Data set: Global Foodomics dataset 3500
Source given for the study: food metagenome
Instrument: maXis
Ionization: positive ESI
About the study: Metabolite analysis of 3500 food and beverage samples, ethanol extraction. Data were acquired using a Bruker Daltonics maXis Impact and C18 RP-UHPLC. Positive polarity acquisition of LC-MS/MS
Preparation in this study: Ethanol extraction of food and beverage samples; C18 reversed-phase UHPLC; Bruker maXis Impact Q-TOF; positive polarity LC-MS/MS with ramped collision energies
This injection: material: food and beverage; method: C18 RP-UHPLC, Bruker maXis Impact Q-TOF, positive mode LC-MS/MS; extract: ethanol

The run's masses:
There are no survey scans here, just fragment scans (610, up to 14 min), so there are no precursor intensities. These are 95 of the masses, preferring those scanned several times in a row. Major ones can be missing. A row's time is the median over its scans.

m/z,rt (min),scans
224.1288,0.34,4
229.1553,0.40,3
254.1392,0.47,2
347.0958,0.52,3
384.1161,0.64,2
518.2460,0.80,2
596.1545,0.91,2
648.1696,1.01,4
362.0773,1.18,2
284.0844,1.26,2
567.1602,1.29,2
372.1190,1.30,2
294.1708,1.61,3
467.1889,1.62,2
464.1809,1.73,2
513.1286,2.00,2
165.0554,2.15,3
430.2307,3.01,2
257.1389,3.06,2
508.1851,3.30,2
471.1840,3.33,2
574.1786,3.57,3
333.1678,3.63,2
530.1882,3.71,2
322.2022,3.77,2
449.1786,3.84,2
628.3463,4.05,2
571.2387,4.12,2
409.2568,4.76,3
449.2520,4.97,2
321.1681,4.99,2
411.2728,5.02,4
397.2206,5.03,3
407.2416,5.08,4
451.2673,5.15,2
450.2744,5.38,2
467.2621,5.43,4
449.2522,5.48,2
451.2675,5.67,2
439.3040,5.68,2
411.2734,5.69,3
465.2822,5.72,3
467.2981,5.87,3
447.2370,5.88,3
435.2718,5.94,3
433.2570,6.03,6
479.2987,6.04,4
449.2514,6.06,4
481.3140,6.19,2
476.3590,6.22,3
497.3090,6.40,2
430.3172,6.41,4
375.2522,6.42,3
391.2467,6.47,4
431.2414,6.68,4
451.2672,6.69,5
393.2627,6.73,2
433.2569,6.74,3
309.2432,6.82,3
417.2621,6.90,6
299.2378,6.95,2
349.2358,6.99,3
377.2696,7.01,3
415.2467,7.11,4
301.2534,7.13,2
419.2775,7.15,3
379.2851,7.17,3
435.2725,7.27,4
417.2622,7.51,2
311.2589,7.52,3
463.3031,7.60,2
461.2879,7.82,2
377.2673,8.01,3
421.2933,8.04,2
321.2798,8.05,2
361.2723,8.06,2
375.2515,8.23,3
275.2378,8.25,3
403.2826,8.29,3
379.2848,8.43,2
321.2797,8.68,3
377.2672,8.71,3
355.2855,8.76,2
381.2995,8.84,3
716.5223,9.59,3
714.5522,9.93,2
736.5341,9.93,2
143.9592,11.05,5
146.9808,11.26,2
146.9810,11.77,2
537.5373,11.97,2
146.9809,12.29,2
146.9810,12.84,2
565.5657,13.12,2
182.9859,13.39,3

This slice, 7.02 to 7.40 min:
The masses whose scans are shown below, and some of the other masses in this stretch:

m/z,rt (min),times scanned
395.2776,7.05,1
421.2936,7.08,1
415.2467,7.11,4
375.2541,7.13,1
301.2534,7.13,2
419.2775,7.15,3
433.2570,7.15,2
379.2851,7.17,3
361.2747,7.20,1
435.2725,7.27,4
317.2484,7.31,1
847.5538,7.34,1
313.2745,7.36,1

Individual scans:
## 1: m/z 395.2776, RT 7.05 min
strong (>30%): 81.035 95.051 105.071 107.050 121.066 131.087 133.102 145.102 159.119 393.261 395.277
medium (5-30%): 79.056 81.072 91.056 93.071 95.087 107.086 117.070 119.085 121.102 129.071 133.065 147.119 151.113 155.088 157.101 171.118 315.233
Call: Low-mass fragments fit 171.118 C13H15+, 157.101 C12H13+, 151.113 C10H15O+, 145.102 C11H13+, 133.102 C10H13+, 131.087 C10H11+, 129.071 C10H9+, 121.102 C9H13+, 121.066 C8H9O+, 119.085 C9H11+, 117.070 C9H9+, 107.086 C8H11+, 105.071 C8H9+, 93.071 C7H9+.

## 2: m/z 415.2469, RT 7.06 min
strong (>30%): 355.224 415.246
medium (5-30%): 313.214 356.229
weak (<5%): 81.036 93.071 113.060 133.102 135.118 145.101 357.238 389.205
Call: Likely formula C23H36O5 ([M+Na]+, ion C23H36NaO5+).

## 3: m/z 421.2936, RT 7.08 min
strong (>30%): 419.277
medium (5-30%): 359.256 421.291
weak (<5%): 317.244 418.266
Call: No confident match or formula.

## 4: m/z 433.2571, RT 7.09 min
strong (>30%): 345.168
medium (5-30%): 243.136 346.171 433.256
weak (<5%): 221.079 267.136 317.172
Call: Likely formula C23H38O6 ([M+Na]+, ion C23H38NaO6+). This scan alone may not settle the call.
Peak formulas, by exact mass:
- 433.256 = precursor
- 345.168 = C18H26NaO5+ loss of C5H12O
- 243.136 = C14H20NaO2+
- 221.079 = C10H14NaO4+

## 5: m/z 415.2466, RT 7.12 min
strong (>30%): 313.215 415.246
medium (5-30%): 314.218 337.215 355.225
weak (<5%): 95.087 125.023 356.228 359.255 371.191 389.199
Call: Likely formula C23H36O5 ([M+Na]+, ion C23H36NaO5+).
Peak formulas, by exact mass:
- 415.246 = precursor
- 355.225 = C21H32NaO3+ loss of C2H4O2
- 337.215 = C21H30NaO2+ loss of C2H6O3
- 313.215 = C19H30NaO2+
- 125.023 = C4H6NaO3+

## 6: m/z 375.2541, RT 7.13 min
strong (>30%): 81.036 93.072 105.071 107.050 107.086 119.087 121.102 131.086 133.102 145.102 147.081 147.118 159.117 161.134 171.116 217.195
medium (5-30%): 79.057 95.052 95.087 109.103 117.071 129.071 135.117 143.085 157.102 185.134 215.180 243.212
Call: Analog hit: Bufalin | CC12CCC(O)CC1CCC1C2CCC2(C)C(c3ccc(=O)oc3)CCC12O | [M+H]+ | delta -12.0000 | -C. So [M+H]+ of C23H34O4. Treat the relationship as a lead only.
Peak formulas, by exact mass:
- 243.212 = C18H27+
- 185.134 = C14H17+
- 161.134 = C12H17+
- 159.117 = C12H15+
- 157.102 = C12H13+
- 147.118 = C11H15+
- 147.081 = C10H11O+
- 145.102 = C11H13+
- 135.117 = C10H15+
- 133.102 = C10H13+
- 131.086 = C10H11+
- 129.071 = C10H9+
- 121.102 = C9H13+
- 119.087 = C9H11+
- 117.071 = C9H9+
- 109.103 = C8H13+
- 107.086 = C8H11+
- 107.050 = C7H7O+
- 105.071 = C8H9+

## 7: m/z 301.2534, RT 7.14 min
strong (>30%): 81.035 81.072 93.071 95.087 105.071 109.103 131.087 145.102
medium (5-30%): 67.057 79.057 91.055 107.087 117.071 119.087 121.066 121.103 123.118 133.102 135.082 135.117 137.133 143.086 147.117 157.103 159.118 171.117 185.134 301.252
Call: Ion formula C21H33O+; adduct and structure open.
Peak formulas, by exact mass:
- 301.252 = precursor
- 185.134 = C14H17+
- 171.117 = C13H15+
- 159.118 = C12H15+
- 157.103 = C12H13+
- 147.117 = C11H15+
- 145.102 = C11H13+
- 143.086 = C11H11+
- 137.133 = C10H17+
- 135.117 = C10H15+
- 135.082 = C9H11O+
- 133.102 = C10H13+
- 131.087 = C10H11+
- 123.118 = C9H15+
- 121.103 = C9H13+
- 121.066 = C8H9O+
- 119.087 = C9H11+
- 117.071 = C9H9+
- 109.103 = C8H13+
- 107.087 = C8H11+
- 105.071 = C8H9+
- 95.087 = C7H11+
- 93.071 = C7H9+
- 91.055 = C7H7+

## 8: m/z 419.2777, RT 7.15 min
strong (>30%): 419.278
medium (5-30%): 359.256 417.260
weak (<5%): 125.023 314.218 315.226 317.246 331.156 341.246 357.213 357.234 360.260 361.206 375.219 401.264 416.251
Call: Candidate ion formulas, none certain: C20H39N2O7+ 0.26. Neutral losses: C2H4O2 to 359.256.

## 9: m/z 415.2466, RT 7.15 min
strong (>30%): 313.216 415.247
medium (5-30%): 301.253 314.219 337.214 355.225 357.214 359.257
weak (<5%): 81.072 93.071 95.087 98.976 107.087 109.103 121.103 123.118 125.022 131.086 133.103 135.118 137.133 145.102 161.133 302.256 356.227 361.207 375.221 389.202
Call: Likely formula C23H36O5 ([M+Na]+, ion C23H36NaO5+).
Peak formulas, by exact mass:
- 415.247 = precursor
- 359.257 = C21H36NaO3+ loss of C2O2
- 355.225 = C21H32NaO3+ loss of C2H4O2
- 337.214 = C21H30NaO2+ loss of C2H6O3
- 313.216 = C19H30NaO2+
- 161.133 = C12H17+
- 145.102 = C11H13+
- 137.133 = C10H17+
- 135.118 = C10H15+
- 133.103 = C10H13+
- 131.086 = C10H11+
- 125.022 = C4H6NaO3+
- 123.118 = C9H15+
- 93.071 = C7H9+

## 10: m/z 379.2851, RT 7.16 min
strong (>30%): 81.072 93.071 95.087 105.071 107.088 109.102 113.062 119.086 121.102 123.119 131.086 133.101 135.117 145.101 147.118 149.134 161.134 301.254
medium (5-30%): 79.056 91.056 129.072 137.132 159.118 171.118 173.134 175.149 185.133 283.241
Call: Likely formula C23H38O4 ([M+H]+, ion C23H39O4+).
Possible structures for C23H38O4 [M+H]+ (probability):
- 18% Persenone A, CCCCCC=CCC=CCCCCCC=CC(=O)CC(O)COC(C)=O
- 82% none of these
Peak formulas, by exact mass:
- 301.254 = C21H33O+ loss of C2H6O3
- 185.133 = C14H17+
- 175.149 = C13H19+
- 173.134 = C13H17+
- 171.118 = C13H15+
- 161.134 = C12H17+
- 159.118 = C12H15+
- 149.134 = C11H17+
- 147.118 = C11H15+
- 145.101 = C11H13+
- 137.132 = C10H17+
- 135.117 = C10H15+
- 133.101 = C10H13+
- 131.086 = C10H11+
- 121.102 = C9H13+
- 119.086 = C9H11+
- 109.102 = C8H13+
- 105.071 = C8H9+
- 95.087 = C7H11+
- 93.071 = C7H9+

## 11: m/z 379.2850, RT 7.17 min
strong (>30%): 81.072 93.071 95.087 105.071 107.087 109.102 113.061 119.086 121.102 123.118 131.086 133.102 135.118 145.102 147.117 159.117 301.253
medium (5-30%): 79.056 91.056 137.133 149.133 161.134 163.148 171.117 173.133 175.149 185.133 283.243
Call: Likely formula C23H38O4 ([M+H]+, ion C23H39O4+).
Possible structures for C23H38O4 [M+H]+ (probability):
- 18% Persenone A, CCCCCC=CCC=CCCCCCC=CC(=O)CC(O)COC(C)=O
- 82% none of these
Peak formulas, by exact mass:
- 301.253 = C21H33O+ loss of C2H6O3
- 283.243 = C21H31+
- 185.133 = C14H17+
- 175.149 = C13H19+
- 173.133 = C13H17+
- 171.117 = C13H15+
- 163.148 = C12H19+
- 161.134 = C12H17+
- 159.117 = C12H15+
- 149.133 = C11H17+
- 147.117 = C11H15+
- 145.102 = C11H13+
- 137.133 = C10H17+
- 135.118 = C10H15+
- 133.102 = C10H13+
- 131.086 = C10H11+
- 123.118 = C9H15+
- 121.102 = C9H13+
- 119.086 = C9H11+
- 113.061 = C6H9O2+
- 109.102 = C8H13+
- 107.087 = C8H11+
- 105.071 = C8H9+
- 95.087 = C7H11+
- 93.071 = C7H9+

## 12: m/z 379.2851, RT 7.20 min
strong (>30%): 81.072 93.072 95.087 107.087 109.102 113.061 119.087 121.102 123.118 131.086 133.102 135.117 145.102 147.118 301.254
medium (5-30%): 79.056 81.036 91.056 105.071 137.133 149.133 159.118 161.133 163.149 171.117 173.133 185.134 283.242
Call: Likely formula C23H38O4 ([M+H]+, ion C23H39O4+).
Possible structures for C23H38O4 [M+H]+ (probability):
- 18% Persenone A, CCCCCC=CCC=CCCCCCC=CC(=O)CC(O)COC(C)=O
- 82% none of these
Peak formulas, by exact mass:
- 301.254 = C21H33O+ loss of C2H6O3
- 283.242 = C21H31+
- 185.134 = C14H17+
- 173.133 = C13H17+
- 171.117 = C13H15+
- 163.149 = C12H19+
- 161.133 = C12H17+
- 159.118 = C12H15+
- 149.133 = C11H17+
- 147.118 = C11H15+
- 145.102 = C11H13+
- 137.133 = C10H17+
- 135.117 = C10H15+
- 133.102 = C10H13+
- 131.086 = C10H11+
- 123.118 = C9H15+
- 121.102 = C9H13+
- 119.087 = C9H11+
- 113.061 = C6H9O2+
- 109.102 = C8H13+
- 107.087 = C8H11+
- 105.071 = C8H9+
- 95.087 = C7H11+

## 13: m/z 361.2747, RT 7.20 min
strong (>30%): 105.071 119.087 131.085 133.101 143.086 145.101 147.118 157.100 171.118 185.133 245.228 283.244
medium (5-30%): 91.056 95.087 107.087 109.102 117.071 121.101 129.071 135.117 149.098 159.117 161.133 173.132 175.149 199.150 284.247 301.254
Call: Elutes with scan 10, and the two masses fit one molecule, C23H38O4, as [M+H]+ there and [M+H-H2O]+ here. So this ion is probably C23H37O3+.
Peak formulas, by exact mass:
- 301.254 = C21H33O+ loss of C2H4O2
- 283.244 = C21H31+ loss of C2H6O3
- 245.228 = C18H29+
- 199.150 = C15H19+
- 185.133 = C14H17+
- 175.149 = C13H19+
- 171.118 = C13H15+
- 161.133 = C12H17+
- 159.117 = C12H15+
- 149.098 = C10H13O+
- 147.118 = C11H15+
- 145.101 = C11H13+
- 143.086 = C11H11+
- 133.101 = C10H13+
- 131.085 = C10H11+
- 129.071 = C10H9+
- 121.101 = C9H13+
- 117.071 = C9H9+
- 109.102 = C8H13+
- 105.071 = C8H9+
- 95.087 = C7H11+

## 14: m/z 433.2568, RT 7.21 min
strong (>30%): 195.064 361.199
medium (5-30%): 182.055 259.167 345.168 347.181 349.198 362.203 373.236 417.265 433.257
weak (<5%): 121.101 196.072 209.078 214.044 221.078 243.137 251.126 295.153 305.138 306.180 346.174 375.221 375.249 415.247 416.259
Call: Best ion formula, uncertain: C23H38NaO6+. This scan alone may not settle the call.
Peak formulas, by exact mass:
- 433.257 = precursor
- 373.236 = C21H34NaO4+ loss of C2H4O2
- 361.199 = C19H30NaO5+ loss of C4H8O
- 345.168 = C18H26NaO5+ loss of C5H12O
- 251.126 = C12H20NaO4+
- 195.064 = C8H12NaO4+

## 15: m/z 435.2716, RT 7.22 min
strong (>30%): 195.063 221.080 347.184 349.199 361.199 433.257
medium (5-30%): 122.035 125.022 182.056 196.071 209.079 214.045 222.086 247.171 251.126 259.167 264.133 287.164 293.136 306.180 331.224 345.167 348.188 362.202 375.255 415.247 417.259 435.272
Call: Best ion formula, uncertain: C23H40NaO6+. This scan alone may not settle the call.
Peak formulas, by exact mass:
- 435.272 = precursor
- 375.255 = C23H35O4+
- 361.199 = C19H30NaO5+ loss of C4H10O
- 349.199 = C18H30NaO5+ loss of C5H10O
- 347.184 = C18H28NaO5+ loss of C5H12O
- 287.164 = C16H24NaO3+
- 251.126 = C12H20NaO4+
- 247.171 = C16H23O2+
- 221.080 = C10H14NaO4+
- 209.079 = C9H14NaO4+
- 195.063 = C8H12NaO4+
- 125.022 = C4H6NaO3+

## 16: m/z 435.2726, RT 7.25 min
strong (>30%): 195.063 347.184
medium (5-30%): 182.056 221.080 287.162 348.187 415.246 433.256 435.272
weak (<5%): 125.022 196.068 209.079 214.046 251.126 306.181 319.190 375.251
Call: Likely formula C23H40O6 ([M+Na]+, ion C23H40NaO6+).
Peak formulas, by exact mass:
- 435.272 = precursor
- 375.251 = C21H36NaO4+ loss of C2H4O2
- 347.184 = C18H28NaO5+ loss of C5H12O
- 287.162 = C16H24NaO3+
- 221.080 = C10H14NaO4+
- 195.063 = C8H12NaO4+

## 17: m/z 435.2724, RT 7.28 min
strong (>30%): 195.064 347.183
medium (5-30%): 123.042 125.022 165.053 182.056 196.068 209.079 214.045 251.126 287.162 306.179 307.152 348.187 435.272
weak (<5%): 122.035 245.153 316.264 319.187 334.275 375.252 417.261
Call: Likely formula C23H40O6 ([M+Na]+, ion C23H40NaO6+).
Peak formulas, by exact mass:
- 435.272 = precursor
- 347.183 = C18H28NaO5+ loss of C5H12O
- 251.126 = C12H20NaO4+
- 245.153 = C14H22NaO2+
- 209.079 = C9H14NaO4+
- 195.064 = C8H12NaO4+
- 165.053 = C7H10NaO3+
- 125.022 = C4H6NaO3+
- 123.042 = C5H8NaO2+

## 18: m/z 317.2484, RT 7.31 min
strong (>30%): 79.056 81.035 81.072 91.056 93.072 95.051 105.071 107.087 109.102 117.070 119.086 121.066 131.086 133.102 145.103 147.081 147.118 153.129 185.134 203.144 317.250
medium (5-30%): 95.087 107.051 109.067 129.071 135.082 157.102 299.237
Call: Ion formula C21H33O2+; adduct and structure open.
Peak formulas, by exact mass:
- 317.250 = precursor
- 203.144 = C14H19O+
- 185.134 = C14H17+
- 157.102 = C12H13+
- 153.129 = C10H17O+
- 147.118 = C11H15+
- 147.081 = C10H11O+
- 145.103 = C11H13+
- 135.082 = C9H11O+
- 133.102 = C10H13+
- 131.086 = C10H11+
- 129.071 = C10H9+
- 121.066 = C8H9O+
- 119.086 = C9H11+
- 117.070 = C9H9+
- 109.102 = C8H13+
- 107.087 = C8H11+
- 105.071 = C8H9+
- 95.087 = C7H11+
- 91.056 = C7H7+

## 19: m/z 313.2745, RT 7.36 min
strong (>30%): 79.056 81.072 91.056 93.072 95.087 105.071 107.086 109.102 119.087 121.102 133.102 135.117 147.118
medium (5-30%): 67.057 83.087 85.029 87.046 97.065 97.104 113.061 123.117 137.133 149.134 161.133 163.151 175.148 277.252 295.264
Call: Likely formula C19H36O3 ([M+H]+, ion C19H37O3+).
Peak formulas, by exact mass:
- 295.264 = C19H35O2+ loss of H2O
- 161.133 = C12H17+
- 149.134 = C11H17+
- 147.118 = C11H15+
- 137.133 = C10H17+
- 135.117 = C10H15+
- 133.102 = C10H13+
- 123.117 = C9H15+
- 121.102 = C9H13+
- 113.061 = C6H9O2+
- 109.102 = C8H13+
- 107.086 = C8H11+
- 105.071 = C8H9+
- 97.065 = C6H9O+
- 95.087 = C7H11+
- 87.046 = C4H7O2+
- 85.029 = C4H5O2+

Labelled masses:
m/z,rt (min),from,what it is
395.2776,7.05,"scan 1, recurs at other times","unassigned (perhaps background, or a peak's tail)"
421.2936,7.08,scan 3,unassigned
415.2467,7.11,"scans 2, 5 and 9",probably C23H36O5 [M+Na]+
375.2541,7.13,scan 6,probably C23H34O4 [M+H]+
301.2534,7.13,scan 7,C21H33O+
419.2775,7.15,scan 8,unassigned
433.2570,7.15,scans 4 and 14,probably C23H38O6 [M+Na]+
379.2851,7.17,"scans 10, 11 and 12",probably C23H38O4 [M+H]+
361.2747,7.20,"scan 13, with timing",probably [M+H-H2O]+ of the molecule that gives 379.2851 (C23H38O4)
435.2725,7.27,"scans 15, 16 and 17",probably C23H40O6 [M+Na]+
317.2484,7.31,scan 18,C21H33O2+
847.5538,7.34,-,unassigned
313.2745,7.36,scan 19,probably C19H36O3 [M+H]+

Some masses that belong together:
- At 7.17 min, 2 masses probably come from one molecule, C23H38O4: 379.2851 [M+H]+ and 361.2747 [M+H-H2O]+.